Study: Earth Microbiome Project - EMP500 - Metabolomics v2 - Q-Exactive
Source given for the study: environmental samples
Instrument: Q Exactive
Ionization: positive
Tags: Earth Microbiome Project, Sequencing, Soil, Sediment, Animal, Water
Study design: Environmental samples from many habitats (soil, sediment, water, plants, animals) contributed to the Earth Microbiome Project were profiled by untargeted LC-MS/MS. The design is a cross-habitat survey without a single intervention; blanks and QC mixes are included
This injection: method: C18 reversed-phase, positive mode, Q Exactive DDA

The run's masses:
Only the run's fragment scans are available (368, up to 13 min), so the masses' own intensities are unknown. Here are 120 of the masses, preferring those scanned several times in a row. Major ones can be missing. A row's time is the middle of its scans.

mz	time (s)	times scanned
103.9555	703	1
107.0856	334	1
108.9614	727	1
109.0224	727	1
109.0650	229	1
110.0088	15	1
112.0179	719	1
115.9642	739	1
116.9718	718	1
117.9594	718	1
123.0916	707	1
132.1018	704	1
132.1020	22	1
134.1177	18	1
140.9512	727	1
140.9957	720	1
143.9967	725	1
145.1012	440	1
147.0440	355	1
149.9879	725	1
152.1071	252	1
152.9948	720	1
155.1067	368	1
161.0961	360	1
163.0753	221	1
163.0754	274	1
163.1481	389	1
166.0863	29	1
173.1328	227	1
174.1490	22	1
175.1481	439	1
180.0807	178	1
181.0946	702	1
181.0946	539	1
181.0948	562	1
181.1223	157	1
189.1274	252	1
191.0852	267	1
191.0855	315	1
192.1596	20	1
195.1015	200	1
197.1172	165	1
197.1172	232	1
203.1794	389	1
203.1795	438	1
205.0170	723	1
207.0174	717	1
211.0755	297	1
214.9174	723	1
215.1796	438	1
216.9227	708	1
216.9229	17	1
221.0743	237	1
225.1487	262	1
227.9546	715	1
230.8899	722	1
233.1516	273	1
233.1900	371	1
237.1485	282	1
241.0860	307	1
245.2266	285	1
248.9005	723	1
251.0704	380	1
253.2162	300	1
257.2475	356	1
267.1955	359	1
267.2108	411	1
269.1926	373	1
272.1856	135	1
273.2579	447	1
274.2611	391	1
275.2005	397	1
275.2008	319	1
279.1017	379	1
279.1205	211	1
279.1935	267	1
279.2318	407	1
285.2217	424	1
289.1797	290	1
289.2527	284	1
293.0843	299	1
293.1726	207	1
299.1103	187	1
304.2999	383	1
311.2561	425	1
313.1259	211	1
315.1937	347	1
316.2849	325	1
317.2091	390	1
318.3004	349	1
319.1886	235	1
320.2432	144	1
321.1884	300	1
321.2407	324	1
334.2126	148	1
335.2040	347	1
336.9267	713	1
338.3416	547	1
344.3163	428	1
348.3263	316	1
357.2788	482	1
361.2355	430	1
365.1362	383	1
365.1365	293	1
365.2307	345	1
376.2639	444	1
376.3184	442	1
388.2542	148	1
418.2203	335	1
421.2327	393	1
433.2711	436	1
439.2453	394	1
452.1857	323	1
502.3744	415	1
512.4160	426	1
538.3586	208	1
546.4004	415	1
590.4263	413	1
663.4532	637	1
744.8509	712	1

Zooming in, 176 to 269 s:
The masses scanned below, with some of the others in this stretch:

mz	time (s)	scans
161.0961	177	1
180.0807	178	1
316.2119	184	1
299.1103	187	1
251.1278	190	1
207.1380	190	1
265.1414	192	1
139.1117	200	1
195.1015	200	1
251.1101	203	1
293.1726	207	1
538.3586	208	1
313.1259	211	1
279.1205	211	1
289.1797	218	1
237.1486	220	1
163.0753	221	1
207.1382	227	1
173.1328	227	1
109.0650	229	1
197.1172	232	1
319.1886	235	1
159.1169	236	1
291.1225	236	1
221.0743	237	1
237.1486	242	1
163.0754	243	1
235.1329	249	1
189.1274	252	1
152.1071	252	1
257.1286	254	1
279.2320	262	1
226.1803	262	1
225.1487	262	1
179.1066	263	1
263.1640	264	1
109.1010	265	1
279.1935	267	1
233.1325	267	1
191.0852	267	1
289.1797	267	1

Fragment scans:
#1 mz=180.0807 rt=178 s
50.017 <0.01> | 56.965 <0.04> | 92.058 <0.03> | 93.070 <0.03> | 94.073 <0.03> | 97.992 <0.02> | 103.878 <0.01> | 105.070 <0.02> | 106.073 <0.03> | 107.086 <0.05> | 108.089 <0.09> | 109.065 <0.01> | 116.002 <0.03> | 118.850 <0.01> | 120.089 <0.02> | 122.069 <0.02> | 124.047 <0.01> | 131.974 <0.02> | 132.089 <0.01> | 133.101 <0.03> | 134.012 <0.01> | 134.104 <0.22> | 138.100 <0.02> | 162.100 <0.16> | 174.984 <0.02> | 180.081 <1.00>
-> Best ion formula, uncertain: C13H10N+. Possibly formed in the source.

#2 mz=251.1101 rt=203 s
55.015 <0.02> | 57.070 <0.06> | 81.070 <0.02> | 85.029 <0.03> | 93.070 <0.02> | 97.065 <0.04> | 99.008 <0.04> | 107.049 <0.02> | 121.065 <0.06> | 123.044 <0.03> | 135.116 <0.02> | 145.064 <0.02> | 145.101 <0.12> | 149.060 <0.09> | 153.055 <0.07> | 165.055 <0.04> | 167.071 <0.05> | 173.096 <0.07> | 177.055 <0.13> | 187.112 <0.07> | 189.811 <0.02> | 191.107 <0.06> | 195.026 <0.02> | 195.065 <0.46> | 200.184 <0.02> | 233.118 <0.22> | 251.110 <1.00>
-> Low-mass fragments fit 145.101 C11H13+, 123.044 C7H7O2+, 121.065 C8H9O+, 97.065 C6H9O+, 57.070 C4H9+. Formula: undetermined. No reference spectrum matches.

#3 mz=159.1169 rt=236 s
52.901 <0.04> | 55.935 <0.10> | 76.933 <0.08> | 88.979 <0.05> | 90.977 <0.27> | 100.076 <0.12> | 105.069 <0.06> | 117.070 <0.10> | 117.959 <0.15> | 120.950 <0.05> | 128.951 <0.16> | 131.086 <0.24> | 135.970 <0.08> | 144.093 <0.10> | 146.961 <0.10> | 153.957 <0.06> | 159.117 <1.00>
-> Neutral losses: C2H4 to 131.086, C3H6 to 117.070. Ion formula C12H15+; adduct and structure open. This scan alone may not settle the call.

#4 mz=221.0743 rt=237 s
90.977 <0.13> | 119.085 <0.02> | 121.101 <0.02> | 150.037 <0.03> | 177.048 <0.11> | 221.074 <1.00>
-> Best ion formula, uncertain: C11H13N2OS+.

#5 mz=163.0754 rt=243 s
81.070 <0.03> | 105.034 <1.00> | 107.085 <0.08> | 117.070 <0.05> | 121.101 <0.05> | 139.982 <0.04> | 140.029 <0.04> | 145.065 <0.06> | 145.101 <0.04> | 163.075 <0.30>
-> Ion formula C10H11O2+; adduct and structure open.

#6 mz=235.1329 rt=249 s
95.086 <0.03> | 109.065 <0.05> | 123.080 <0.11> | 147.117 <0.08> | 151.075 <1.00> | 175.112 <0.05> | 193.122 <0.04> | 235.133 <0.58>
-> Peaks explained: 151.075 C9H11O2+, 147.117 C11H15+, 123.080 C8H11O+. Ion formula C14H19O3+; adduct and structure open.

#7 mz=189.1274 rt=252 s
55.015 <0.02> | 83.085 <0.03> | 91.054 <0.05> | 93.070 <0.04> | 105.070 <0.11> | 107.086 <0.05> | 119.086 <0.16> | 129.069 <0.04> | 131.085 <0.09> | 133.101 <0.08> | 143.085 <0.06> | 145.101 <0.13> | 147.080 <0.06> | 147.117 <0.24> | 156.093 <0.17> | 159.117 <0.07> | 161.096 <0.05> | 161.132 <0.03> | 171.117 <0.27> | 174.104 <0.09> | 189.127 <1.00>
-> Peaks explained: 171.117 C13H15+, 147.117 C11H15+, 145.101 C11H13+, 119.086 C9H11+. Ion formula C13H17O+; adduct and structure open.

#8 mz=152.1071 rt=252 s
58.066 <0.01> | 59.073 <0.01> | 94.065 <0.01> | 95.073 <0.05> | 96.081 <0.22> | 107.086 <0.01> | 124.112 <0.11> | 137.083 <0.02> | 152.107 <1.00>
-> Fragment formulas: 124.112 C8H14N+, 107.086 C8H11+, 96.081 C6H10N+. Ion C9H14NO+, likely [M+H]+ of C9H13NO; structure open.

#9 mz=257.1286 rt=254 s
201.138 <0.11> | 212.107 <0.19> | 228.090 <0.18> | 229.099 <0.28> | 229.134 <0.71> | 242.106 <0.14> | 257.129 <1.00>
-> Assigned ions: 229.134 C14H17N2O+, 212.107 C14H14NO+, 201.138 C13H17N2+. Ion formula C15H17N2O2+; adduct and structure open.

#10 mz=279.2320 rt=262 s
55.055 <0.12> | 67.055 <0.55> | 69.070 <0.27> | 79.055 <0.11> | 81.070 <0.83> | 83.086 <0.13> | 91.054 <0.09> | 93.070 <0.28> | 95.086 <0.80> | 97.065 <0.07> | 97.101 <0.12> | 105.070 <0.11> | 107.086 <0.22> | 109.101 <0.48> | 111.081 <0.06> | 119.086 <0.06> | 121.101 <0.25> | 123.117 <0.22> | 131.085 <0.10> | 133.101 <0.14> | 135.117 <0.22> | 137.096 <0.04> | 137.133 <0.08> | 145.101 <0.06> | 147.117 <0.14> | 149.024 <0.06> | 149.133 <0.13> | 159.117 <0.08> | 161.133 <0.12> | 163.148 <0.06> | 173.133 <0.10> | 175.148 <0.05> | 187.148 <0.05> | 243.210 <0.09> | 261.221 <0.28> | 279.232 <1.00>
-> Ion formula C18H31O2+; adduct and structure open. Likely class: Fatty Acyls.

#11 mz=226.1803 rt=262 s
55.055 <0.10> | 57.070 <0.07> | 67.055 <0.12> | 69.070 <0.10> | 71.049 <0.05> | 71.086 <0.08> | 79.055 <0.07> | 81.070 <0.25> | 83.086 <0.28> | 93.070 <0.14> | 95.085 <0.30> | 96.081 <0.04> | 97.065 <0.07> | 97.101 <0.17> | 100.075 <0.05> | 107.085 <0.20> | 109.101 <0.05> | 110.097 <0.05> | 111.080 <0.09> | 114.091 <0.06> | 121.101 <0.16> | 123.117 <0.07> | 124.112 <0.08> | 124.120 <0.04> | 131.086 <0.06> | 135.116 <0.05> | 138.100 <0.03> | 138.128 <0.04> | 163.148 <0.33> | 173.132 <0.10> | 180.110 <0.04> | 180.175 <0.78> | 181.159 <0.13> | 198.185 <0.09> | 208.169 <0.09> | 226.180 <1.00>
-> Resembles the [M+H-H2O]+ spectrum of FA 13:1;O2 (m/z 227.1642); the precursor differs by +HN -O. (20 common, 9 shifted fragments) That gives C13H24NO2+. Most simply O replaced by NH (such as acid to amide), position undetermined. The formula is firmer than the structure.

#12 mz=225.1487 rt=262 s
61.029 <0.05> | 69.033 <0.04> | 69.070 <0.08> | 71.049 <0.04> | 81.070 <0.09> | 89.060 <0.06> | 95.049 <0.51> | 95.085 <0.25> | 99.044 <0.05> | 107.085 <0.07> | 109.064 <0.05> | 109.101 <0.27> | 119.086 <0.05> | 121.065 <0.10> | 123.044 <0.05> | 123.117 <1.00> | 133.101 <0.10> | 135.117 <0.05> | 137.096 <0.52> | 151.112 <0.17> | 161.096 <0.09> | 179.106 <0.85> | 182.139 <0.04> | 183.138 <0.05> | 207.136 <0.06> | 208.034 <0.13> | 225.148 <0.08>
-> Ion formula C13H21O3+; adduct and structure open.

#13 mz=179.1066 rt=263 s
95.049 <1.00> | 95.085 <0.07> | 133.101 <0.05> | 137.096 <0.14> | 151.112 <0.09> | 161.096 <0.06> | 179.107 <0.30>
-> Assigned product ions: 151.112 C10H15O+, 137.096 C9H13O+, 95.085 C7H11+, 95.049 C6H7O+. Ion formula C11H15O2+; adduct and structure open.

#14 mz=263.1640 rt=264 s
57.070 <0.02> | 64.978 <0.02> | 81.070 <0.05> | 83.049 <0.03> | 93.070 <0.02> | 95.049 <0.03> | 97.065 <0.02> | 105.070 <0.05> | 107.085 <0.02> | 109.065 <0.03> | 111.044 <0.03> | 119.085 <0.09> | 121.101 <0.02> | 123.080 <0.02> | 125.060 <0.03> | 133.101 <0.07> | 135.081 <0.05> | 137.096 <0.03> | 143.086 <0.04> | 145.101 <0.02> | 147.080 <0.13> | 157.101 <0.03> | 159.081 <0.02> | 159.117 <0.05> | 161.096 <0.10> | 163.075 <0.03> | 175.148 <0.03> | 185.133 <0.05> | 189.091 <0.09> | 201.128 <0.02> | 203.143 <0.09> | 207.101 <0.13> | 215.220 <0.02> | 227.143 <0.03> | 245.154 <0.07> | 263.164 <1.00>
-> Assigned ions: 207.101 C12H15O3+, 161.096 C11H13O+, 147.080 C10H11O+. Ion formula C16H23O3+; adduct and structure open.

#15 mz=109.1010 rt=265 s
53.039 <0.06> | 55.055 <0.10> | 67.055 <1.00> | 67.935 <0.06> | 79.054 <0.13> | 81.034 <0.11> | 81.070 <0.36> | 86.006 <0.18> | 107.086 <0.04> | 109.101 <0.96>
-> Assigned product ions: 81.070 C6H9+, 79.054 C6H7+, 67.055 C5H7+, 55.055 C4H7+. Ion formula C8H13+; adduct and structure open.

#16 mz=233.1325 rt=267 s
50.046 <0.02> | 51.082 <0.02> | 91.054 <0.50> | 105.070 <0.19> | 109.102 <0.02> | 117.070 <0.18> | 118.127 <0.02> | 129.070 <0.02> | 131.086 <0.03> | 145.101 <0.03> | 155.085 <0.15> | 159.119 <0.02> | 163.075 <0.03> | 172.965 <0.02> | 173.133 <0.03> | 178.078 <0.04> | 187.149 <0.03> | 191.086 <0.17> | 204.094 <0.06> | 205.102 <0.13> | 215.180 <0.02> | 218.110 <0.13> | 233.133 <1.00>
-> Ion formula C18H17+; adduct and structure open.

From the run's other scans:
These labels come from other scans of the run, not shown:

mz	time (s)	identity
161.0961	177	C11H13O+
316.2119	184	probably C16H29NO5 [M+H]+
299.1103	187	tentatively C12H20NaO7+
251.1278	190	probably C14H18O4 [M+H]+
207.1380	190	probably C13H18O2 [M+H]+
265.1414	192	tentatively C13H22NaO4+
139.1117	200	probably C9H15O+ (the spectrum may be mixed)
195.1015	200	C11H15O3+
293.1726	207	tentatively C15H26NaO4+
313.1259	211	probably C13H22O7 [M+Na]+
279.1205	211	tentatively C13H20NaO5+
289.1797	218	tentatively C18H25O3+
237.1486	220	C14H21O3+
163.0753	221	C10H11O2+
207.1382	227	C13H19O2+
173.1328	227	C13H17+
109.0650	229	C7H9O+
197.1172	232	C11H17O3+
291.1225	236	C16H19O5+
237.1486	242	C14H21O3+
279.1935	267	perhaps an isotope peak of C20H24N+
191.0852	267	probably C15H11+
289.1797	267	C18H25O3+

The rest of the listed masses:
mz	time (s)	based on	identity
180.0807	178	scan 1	tentatively C13H10N+
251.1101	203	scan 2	unknown
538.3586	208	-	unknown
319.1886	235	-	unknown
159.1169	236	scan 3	probably C12H15+
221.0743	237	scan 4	tentatively C11H13N2OS+
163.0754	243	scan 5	C10H11O2+
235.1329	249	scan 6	C14H19O3+
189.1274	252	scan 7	C13H17O+
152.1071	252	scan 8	probably C9H13NO [M+H]+
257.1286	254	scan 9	C15H17N2O2+
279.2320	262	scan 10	C18H31O2+
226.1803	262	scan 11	C13H24NO2+
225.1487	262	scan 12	C13H21O3+
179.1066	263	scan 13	C11H15O2+
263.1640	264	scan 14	C16H23O3+
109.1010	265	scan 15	C8H13+
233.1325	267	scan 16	C18H17+